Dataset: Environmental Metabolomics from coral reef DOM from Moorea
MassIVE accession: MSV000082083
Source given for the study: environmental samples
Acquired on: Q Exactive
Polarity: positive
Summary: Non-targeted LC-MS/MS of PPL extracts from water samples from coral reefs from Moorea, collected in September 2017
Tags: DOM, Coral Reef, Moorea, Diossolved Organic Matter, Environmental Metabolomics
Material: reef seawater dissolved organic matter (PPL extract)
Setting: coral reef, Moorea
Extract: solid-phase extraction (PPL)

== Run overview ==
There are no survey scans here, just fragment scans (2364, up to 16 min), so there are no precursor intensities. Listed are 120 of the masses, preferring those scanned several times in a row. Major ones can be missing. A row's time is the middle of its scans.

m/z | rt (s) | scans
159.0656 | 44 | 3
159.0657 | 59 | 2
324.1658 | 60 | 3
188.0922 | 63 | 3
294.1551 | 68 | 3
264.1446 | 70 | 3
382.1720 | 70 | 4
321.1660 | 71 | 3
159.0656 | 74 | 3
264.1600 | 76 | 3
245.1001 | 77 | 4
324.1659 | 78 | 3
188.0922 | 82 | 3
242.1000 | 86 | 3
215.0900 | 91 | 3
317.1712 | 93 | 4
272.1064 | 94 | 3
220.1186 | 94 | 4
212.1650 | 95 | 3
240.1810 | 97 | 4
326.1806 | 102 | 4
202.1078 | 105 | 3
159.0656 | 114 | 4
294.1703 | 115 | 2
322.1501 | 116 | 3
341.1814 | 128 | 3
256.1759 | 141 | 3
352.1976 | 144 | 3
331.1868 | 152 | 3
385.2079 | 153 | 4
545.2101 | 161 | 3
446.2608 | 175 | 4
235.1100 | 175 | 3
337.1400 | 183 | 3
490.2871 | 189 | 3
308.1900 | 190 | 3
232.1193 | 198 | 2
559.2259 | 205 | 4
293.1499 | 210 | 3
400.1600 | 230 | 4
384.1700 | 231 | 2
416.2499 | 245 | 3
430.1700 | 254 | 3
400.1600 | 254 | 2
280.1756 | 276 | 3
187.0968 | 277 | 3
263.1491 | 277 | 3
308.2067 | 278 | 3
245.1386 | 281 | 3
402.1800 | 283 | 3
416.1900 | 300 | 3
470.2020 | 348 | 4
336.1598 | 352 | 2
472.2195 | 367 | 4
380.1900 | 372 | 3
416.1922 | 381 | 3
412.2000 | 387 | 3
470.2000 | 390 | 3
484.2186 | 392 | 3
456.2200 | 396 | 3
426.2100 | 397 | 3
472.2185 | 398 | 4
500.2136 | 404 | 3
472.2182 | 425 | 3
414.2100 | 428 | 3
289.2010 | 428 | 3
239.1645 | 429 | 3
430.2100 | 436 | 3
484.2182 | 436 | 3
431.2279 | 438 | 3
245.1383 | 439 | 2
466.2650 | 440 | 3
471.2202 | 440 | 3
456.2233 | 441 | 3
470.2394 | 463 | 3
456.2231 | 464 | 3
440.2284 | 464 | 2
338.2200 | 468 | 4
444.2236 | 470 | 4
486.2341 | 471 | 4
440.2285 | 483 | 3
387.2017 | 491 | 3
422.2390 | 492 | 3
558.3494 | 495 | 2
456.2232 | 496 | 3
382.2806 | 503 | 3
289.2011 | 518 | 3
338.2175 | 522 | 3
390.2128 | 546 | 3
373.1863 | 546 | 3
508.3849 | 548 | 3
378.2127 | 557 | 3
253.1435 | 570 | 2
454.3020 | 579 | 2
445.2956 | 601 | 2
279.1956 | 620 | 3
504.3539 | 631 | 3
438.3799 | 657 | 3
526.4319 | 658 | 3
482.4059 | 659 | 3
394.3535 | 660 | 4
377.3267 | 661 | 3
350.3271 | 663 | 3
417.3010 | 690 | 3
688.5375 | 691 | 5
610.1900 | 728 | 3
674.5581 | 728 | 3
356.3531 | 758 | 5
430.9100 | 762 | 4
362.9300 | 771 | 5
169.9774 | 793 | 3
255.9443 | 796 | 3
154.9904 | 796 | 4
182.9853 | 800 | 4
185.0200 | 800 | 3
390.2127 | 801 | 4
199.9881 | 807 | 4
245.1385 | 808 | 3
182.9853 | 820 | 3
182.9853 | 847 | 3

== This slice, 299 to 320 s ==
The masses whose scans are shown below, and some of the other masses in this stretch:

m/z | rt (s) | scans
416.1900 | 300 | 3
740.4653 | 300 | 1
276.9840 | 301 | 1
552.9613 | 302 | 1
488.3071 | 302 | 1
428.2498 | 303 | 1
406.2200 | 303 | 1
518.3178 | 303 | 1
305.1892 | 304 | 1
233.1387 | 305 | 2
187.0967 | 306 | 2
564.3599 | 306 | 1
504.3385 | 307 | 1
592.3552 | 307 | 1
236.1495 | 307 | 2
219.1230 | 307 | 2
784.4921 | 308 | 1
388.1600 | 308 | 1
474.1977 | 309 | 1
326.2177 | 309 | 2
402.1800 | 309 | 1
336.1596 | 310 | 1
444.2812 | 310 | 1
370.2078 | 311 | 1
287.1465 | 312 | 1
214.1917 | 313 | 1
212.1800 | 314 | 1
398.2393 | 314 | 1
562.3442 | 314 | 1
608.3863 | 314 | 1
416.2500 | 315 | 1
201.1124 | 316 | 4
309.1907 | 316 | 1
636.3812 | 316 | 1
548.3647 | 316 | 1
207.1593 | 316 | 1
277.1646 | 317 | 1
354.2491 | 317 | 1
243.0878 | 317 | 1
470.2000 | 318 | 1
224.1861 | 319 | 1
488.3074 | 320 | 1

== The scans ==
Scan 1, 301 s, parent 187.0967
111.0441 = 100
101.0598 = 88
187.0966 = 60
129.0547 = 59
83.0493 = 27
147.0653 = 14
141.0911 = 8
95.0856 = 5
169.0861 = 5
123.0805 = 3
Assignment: The ion is C9H15O4+. May be an in-source fragment.
Peak assignments: 187.0966 = precursor; 169.0861 = C9H13O3+ (H2O lost); 147.0653 = C6H11O4+ (C3H4 lost); 141.0911 = C8H13O2+ (CH2O2 lost); 129.0547 = C6H9O3+ (C3H6O lost); 111.0441 = C6H7O2+ (C3H8O2 lost); 101.0598 = C5H9O2+ (C4H6O2 lost); 95.0856 = C7H11+ (C2H4O4 lost); 83.0493 = C5H7O+

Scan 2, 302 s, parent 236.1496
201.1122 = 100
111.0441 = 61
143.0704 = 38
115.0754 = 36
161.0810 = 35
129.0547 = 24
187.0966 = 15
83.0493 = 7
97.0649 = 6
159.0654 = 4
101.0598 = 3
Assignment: The ion is C10H22NO5+.
Peak assignments: 201.1122 = C10H17O4+ (H2O + NH3 lost); 187.0966 = C9H15O4+; 161.0810 = C7H13O4+ (C3H9NO lost); 143.0704 = C7H11O3+; 129.0547 = C6H9O3+; 115.0754 = C6H11O2+; 111.0441 = C6H7O2+; 97.0649 = C6H9O+; 83.0493 = C5H7O+

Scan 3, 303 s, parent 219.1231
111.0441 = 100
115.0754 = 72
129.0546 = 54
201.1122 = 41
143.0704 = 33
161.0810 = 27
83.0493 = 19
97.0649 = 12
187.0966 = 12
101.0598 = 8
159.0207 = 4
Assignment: Likely formula C10H18O5 ([M+H]+, ion C10H19O5+).
Structure candidates for C10H18O5 [M+H]+, most likely first: 0.13 6-O-(3-hydroxypropyl) 1-O-methyl hexanedioate, COC(=O)CCCCC(=O)OCCCO; 0.10 7-(3-hydroxypropoxy)-7-oxoheptanoic acid, O=C(O)CCCCCC(=O)OCCCO (in silico); 0.04 7-(2-methoxyethoxy)-7-oxoheptanoic acid, COCCOC(=O)CCCCCC(=O)O; 0.73 something else
Peak assignments: 201.1122 = C10H17O4+ (H2O lost); 187.0966 = C9H15O4+ (CH4O lost); 161.0810 = C7H13O4+ (C3H6O lost); 143.0704 = C7H11O3+ (C3H8O2 lost); 129.0546 = C6H9O3+ (C4H10O2 lost); 115.0754 = C6H11O2+; 111.0441 = C6H7O2+; 101.0598 = C5H9O2+; 97.0649 = C6H9O+; 83.0493 = C5H7O+

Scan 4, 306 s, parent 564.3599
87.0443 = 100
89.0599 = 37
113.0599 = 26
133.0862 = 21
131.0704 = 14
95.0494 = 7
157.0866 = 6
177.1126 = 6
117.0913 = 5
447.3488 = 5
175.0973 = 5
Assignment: [M+NH4]+ of C24H50O13, probably dodecaethylene glycol, OCCOCCOCCOCCOCCOCCOCCOCCOCCOCCOCCOCCO. Class: Organooxygen compounds.
Structure candidates for C24H50O13 [M+NH4]+, most likely first: 0.86 dodecaethylene glycol, OCCOCCOCCOCCOCCOCCOCCOCCOCCOCCOCCOCCO; 0.14 something else
Peak assignments: 177.1126 = C8H17O4+ (*CCOCCOCCOCCO); 175.0973 = C8H15O4+; 157.0866 = C8H13O3+; 133.0862 = C6H13O3+ (*CCOCCOCCO); 131.0704 = C6H11O3+; 117.0913 = C6H13O2+; 113.0599 = C6H9O2+; 95.0494 = C6H7O+; 89.0599 = C4H9O2+ (*CCOCCO); 87.0443 = C4H7O2+

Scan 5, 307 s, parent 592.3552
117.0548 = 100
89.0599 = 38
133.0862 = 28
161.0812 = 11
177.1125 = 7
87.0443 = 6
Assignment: [M+NH4]+ of C25H50O14, probably COC(=O)COCCOCCOCCOCCOCCOCCOCCOCCOCCOCCOCCO.
Structure candidates for C25H50O14 [M+NH4]+, most likely first: 0.74 COC(=O)COCCOCCOCCOCCOCCOCCOCCOCCOCCOCCOCCO; 0.26 something else
Peak assignments: 177.1125 = C8H17O4+ (*CCOCCOCCOCCO); 161.0812 = C7H13O4+; 133.0862 = C6H13O3+ (*CCOCCOCCO); 117.0548 = C5H9O3+; 89.0599 = C4H9O2+ (*CCOCCO); 87.0443 = C4H7O2+

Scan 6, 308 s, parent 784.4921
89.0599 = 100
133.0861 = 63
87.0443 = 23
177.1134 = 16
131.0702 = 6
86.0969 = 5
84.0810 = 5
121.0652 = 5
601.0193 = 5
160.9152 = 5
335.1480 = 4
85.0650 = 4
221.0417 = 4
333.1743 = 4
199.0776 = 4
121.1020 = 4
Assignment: [M+NH4]+ of C34H70O18, probably HO-PEG17-OH, OCCOCCOCCOCCOCCOCCOCCOCCOCCOCCOCCOCCOCCOCCOCCOCCOCCO. Class: Organooxygen compounds.
Structure candidates for C34H70O18 [M+NH4]+, most likely first: 0.85 HO-PEG17-OH, OCCOCCOCCOCCOCCOCCOCCOCCOCCOCCOCCOCCOCCOCCOCCOCCOCCO; 0.15 something else
Peak assignments: 177.1134 = C8H17O4+ (*CCOCCOCCOCCO); 133.0861 = C6H13O3+ (*CCOCCOCCO); 131.0702 = C6H11O3+; 121.0652 = C8H9O+; 89.0599 = C4H9O2+ (*CCOCCO); 87.0443 = C4H7O2+; 85.0650 = C5H9O+

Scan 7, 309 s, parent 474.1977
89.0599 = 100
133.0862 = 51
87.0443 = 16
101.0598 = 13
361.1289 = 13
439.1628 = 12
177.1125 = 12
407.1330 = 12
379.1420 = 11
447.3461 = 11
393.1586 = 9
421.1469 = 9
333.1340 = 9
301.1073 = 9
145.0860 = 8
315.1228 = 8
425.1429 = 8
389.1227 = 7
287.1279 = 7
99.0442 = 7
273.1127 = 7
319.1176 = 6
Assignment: Likely formula C21H28O11 ([M+NH4]+, ion C21H32NO11+).
Peak assignments: 389.1227 = C20H21O8+; 361.1289 = C19H21O7+; 333.1340 = C18H21O6+; 315.1228 = C18H19O5+; 177.1125 = C8H17O4+; 145.0860 = C7H13O3+; 133.0862 = C6H13O3+; 101.0598 = C5H9O2+; 99.0442 = C5H7O2+; 89.0599 = C4H9O2+; 87.0443 = C4H7O2+

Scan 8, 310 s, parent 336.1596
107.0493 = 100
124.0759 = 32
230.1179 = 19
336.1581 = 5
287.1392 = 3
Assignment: Tentatively 2-[[bis[(2-hydroxyphenyl)methyl]amino]methyl]phenol, Oc1ccccc1CN(Cc1ccccc1O)Cc1ccccc1O or a related isomer (C21H21NO3, [M+H]+).
Structure candidates for C21H21NO3 [M+H]+, most likely first: 0.29 2-[[bis[(2-hydroxyphenyl)methyl]amino]methyl]phenol, Oc1ccccc1CN(Cc1ccccc1O)Cc1ccccc1O; 0.71 something else
Peak assignments: 336.1581 = precursor; 230.1179 = C14H16NO2+; 124.0759 = C7H10NO+; 107.0493 = C7H7O+

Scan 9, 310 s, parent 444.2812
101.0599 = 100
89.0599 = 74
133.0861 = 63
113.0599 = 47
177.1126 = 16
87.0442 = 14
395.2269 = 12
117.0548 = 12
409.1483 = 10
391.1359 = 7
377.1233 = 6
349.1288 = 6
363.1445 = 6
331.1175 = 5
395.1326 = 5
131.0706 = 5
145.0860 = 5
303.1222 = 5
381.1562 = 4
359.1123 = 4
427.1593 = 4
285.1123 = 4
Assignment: Likely formula C19H38O10 ([M+NH4]+, ion C19H42NO10+).
Structure candidates for C19H38O10 [M+NH4]+, most likely first: 0.07 COC(=O)CCCOCCOCCOCCOCCOCCOCCOCCO (in silico); 0.06 CCOC(=O)CCOCCOCCOCCOCCOCCOCCOCCO; 0.87 something else
Peak assignments: 395.2269 = C18H35O9+; 177.1126 = C8H17O4+; 145.0860 = C7H13O3+; 133.0861 = C6H13O3+; 131.0706 = C6H11O3+; 117.0548 = C5H9O3+; 113.0599 = C6H9O2+; 101.0599 = C5H9O2+; 89.0599 = C4H9O2+; 87.0442 = C4H7O2+

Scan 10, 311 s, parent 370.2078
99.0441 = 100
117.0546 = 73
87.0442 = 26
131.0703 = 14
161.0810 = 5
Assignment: Tentatively COC(=O)CCOCCOCCOCCOCCOCCC(=O)O or a related isomer (C15H28O9, [M+NH4]+). Class: Carboxylic acids and derivatives.
Structure candidates for C15H28O9 [M+NH4]+, most likely first: 0.36 COC(=O)CCOCCOCCOCCOCCOCCC(=O)O; 0.16 COC(=O)CCOCCOCCOCCOCCOCC(=O)OC; 0.48 something else
Peak assignments: 161.0810 = C7H13O4+; 131.0703 = C6H11O3+; 117.0546 = C5H9O3+; 99.0441 = C5H7O2+; 87.0442 = C4H7O2+

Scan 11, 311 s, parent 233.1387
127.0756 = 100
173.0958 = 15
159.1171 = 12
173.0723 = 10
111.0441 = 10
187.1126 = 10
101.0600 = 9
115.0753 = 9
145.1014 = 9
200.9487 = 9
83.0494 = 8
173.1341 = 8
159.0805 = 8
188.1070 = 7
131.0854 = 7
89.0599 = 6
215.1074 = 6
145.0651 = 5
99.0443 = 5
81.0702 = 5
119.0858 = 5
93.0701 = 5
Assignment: Likely formula C11H20O5 ([M+H]+, ion C11H21O5+).
Peak assignments: 145.0651 = C10H9O+; 131.0854 = C10H11+; 127.0756 = C7H11O2+; 119.0858 = C9H11+; 115.0753 = C6H11O2+; 111.0441 = C6H7O2+; 101.0600 = C5H9O2+; 99.0443 = C5H7O2+; 93.0701 = C7H9+; 89.0599 = C4H9O2+; 83.0494 = C5H7O+; 81.0702 = C6H9+

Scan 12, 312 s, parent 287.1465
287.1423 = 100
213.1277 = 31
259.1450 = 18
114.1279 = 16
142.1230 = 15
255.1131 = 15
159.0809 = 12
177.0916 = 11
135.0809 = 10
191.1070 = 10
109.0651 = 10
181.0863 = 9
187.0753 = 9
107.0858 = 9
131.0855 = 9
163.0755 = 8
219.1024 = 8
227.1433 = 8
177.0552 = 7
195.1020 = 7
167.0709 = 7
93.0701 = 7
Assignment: Fragments with one fitting formula: 142.1230 C8H16NO+, 135.0809 C9H11O+, 131.0855 C10H11+, 114.1279 C7H16N+, 109.0651 C7H9O+, 107.0858 C8H11+, 93.0701 C7H9+.

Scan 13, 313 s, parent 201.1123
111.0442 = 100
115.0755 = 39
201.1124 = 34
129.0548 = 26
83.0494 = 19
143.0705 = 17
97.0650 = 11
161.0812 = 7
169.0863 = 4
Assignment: The ion is C10H17O4+. May be an in-source fragment.
Peak assignments: 201.1124 = precursor; 169.0863 = C9H13O3+ (CH4O lost); 161.0812 = C7H13O4+ (C3H4 lost); 143.0705 = C7H11O3+ (C3H6O lost); 129.0548 = C6H9O3+ (C4H8O lost); 115.0755 = C6H11O2+ (C4H6O2 lost); 111.0442 = C6H7O2+ (C4H10O2 lost); 97.0650 = C6H9O+; 83.0494 = C5H7O+

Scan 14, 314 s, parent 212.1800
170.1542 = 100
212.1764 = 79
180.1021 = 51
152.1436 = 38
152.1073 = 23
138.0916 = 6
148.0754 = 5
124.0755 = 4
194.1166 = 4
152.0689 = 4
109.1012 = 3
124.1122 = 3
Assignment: Unknown.

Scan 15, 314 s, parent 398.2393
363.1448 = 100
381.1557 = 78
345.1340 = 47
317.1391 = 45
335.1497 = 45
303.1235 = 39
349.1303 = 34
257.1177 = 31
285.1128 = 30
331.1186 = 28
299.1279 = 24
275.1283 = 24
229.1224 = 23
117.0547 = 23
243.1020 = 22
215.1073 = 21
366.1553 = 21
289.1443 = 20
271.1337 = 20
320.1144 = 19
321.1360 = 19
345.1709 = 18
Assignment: Fragments with one fitting formula: 117.0547 C5H9O3+.

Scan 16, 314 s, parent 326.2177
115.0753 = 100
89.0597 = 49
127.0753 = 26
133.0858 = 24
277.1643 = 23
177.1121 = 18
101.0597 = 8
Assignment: Likely formula C14H28O7 ([M+NH4]+, ion C14H32NO7+).
Peak assignments: 277.1643 = C13H25O6+; 177.1121 = C8H17O4+; 133.0858 = C6H13O3+; 127.0753 = C7H11O2+; 115.0753 = C6H11O2+; 101.0597 = C5H9O2+; 89.0597 = C4H9O2+

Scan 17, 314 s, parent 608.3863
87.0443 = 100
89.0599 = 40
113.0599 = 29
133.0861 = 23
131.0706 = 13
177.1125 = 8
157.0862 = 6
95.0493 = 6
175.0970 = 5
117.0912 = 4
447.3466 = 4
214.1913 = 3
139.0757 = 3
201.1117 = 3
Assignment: [M+NH4]+ of C26H54O14, probably HO-PEG13-OH, OCCOCCOCCOCCOCCOCCOCCOCCOCCOCCOCCOCCOCCO. Class: Organooxygen compounds.
Structure candidates for C26H54O14 [M+NH4]+, most likely first: 0.79 HO-PEG13-OH, OCCOCCOCCOCCOCCOCCOCCOCCOCCOCCOCCOCCOCCO; 0.21 something else
Peak assignments: 177.1125 = C8H17O4+ (*CCOCCOCCOCCO); 175.0970 = C8H15O4+; 157.0862 = C8H13O3+; 133.0861 = C6H13O3+ (*CCOCCOCCO); 131.0706 = C6H11O3+; 117.0912 = C6H13O2+; 113.0599 = C6H9O2+; 95.0493 = C6H7O+; 89.0599 = C4H9O2+ (*CCOCCO); 87.0443 = C4H7O2+

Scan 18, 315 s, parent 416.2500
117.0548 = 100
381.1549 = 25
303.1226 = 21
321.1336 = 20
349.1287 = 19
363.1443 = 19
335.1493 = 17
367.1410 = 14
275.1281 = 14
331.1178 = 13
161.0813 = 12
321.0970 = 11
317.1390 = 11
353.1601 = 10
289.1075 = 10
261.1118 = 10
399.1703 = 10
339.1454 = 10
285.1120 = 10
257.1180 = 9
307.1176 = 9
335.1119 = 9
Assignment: Tentatively COC(=O)COCCOCCOCCOCCOCCOCCOCCO or a related isomer (C17H34O10, [M+NH4]+). Much of the strong signal is not assigned to this ion.

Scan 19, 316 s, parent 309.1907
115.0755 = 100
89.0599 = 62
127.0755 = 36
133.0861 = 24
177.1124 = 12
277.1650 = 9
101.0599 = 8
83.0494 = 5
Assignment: Best ion formula, uncertain: C14H29O7+. This ion alone may not settle the call.
Peak assignments: 277.1650 = C13H25O6+ (CH4O lost); 177.1124 = C8H17O4+; 133.0861 = C6H13O3+; 127.0755 = C7H11O2+; 115.0755 = C6H11O2+; 101.0599 = C5H9O2+; 89.0599 = C4H9O2+; 83.0494 = C5H7O+

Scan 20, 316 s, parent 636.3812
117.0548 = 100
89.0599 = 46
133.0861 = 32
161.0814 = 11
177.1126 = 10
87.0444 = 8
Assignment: [M+NH4]+ of C27H54O15, probably COC(=O)COCCOCCOCCOCCOCCOCCOCCOCCOCCOCCOCCOCCO. Class: Carboxylic acids and derivatives.
Structure candidates for C27H54O15 [M+NH4]+, most likely first: 0.73 COC(=O)COCCOCCOCCOCCOCCOCCOCCOCCOCCOCCOCCOCCO; 0.06 O=C(O)CCOCCOCCOCCOCCOCCOCCOCCOCCOCCOCCOCCOCCO; 0.21 something else
Peak assignments: 177.1126 = C8H17O4+ (*CCOCCOCCOCCO); 161.0814 = C7H13O4+; 133.0861 = C6H13O3+ (*CCOCCOCCO); 117.0548 = C5H9O3+; 89.0599 = C4H9O2+ (*CCOCCO); 87.0444 = C4H7O2+

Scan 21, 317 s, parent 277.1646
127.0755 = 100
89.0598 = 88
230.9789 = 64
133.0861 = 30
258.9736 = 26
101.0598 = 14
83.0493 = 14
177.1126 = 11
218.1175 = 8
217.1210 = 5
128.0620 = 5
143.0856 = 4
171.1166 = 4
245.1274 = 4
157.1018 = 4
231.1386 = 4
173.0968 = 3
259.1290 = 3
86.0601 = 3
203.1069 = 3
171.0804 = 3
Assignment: Best ion formula, uncertain: C13H25O6+.
Peak assignments: 177.1126 = C8H17O4+; 143.0856 = C11H11+; 133.0861 = C6H13O3+; 127.0755 = C7H11O2+; 101.0598 = C5H9O2+; 89.0598 = C4H9O2+; 83.0493 = C5H7O+

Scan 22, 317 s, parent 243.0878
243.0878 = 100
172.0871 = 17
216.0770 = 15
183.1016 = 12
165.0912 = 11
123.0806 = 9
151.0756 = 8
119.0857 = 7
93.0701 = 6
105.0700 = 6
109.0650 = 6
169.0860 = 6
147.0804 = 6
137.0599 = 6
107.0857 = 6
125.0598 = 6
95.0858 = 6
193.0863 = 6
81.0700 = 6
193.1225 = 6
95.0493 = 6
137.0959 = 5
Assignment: [M+H]+ of C12H10N4O2; probably lumichrome, Cc1cc2nc3[nH]c(=O)[nH]c(=O)c3nc2cc1C or a near isomer.

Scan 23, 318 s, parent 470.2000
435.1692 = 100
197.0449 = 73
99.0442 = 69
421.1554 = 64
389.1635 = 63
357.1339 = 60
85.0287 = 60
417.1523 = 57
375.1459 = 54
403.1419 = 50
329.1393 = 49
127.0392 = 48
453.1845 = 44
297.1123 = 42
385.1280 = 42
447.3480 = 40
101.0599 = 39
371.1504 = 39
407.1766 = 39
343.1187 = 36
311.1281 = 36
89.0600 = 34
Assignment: Fragments with one fitting formula: 127.0392 C6H7O3+, 101.0599 C5H9O2+, 99.0442 C5H7O2+, 89.0600 C4H9O2+, 85.0287 C4H5O2+.

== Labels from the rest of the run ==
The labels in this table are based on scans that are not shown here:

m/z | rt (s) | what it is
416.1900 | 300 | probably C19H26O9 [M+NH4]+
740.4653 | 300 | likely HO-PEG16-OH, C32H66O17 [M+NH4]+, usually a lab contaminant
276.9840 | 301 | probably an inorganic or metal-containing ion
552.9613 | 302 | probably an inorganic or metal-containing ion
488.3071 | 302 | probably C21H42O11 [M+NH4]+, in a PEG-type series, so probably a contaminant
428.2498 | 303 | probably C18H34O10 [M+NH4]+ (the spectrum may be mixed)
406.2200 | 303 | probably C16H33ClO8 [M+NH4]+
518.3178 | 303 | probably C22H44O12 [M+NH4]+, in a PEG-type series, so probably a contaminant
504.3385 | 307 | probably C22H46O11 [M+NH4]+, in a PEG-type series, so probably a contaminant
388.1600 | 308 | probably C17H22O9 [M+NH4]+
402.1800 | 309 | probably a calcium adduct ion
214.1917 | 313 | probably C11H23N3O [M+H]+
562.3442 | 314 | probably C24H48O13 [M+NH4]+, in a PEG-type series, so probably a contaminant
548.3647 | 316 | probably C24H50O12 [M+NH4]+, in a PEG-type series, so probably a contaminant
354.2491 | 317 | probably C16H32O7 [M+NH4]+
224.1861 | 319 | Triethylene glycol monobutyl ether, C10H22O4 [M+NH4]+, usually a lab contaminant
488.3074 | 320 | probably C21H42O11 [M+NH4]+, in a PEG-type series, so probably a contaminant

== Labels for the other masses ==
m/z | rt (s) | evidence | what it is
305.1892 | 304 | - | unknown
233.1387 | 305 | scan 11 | probably C11H20O5 [M+H]+
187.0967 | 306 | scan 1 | C9H15O4+
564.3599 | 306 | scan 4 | likely dodecaethylene glycol, C24H50O13 [M+NH4]+, usually a lab contaminant
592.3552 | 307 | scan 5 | likely COC(=O)COCCOCCOCCOCCOCCOCCOCCOCCOCCOCCOCCO, C25H50O14 [M+NH4]+, usually a lab contaminant
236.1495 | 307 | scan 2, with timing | probably [M+NH4]+ of the molecule that gives 219.1230 (C10H18O5)
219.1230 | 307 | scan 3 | probably C10H18O5 [M+H]+
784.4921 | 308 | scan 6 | likely HO-PEG17-OH, C34H70O18 [M+NH4]+, usually a lab contaminant
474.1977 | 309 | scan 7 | probably C21H28O11 [M+NH4]+
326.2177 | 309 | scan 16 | probably C14H28O7 [M+NH4]+, in a PEG-type series, so probably a contaminant
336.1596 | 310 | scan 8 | tentatively 2-[[bis[(2-hydroxyphenyl)methyl]amino]methyl]phenol or an isomer, C21H21NO3 [M+H]+
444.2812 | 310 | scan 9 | probably C19H38O10 [M+NH4]+, in a PEG-type series, so probably a contaminant
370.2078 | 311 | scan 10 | tentatively COC(=O)CCOCCOCCOCCOCCOCCC(=O)O or an isomer, C15H28O9 [M+NH4]+, usually a lab contaminant
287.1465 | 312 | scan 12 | unknown
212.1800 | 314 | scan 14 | unknown
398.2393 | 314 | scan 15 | unknown
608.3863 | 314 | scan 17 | likely HO-PEG13-OH, C26H54O14 [M+NH4]+, usually a lab contaminant
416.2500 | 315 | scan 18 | tentatively COC(=O)COCCOCCOCCOCCOCCOCCOCCO or an isomer, C17H34O10 [M+NH4]+ (the spectrum may be mixed), usually a lab contaminant
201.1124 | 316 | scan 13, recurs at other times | C10H17O4+ (perhaps background, or a peak's tail)
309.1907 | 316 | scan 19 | tentatively C14H29O7+
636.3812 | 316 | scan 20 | likely COC(=O)COCCOCCOCCOCCOCCOCCOCCOCCOCCOCCOCCOCCO, C27H54O15 [M+NH4]+, usually a lab contaminant
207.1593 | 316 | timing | probably [M+H]+ of the molecule that gives 224.1861 (Triethylene glycol monobutyl ether), usually a lab contaminant
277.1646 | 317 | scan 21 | tentatively C13H25O6+
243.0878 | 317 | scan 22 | likely lumichrome or an isomer, C12H10N4O2 [M+H]+
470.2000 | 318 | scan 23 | unknown

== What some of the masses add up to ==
- At 307 s, 2 masses probably come from one molecule, C10H18O5: 219.1230 [M+H]+ and 236.1495 [M+NH4]+.
- At 319 s, 2 masses probably come from one molecule, Triethylene glycol monobutyl ether (C10H22O4), usually a lab contaminant: 224.1861 [M+NH4]+ and 207.1593 [M+H]+.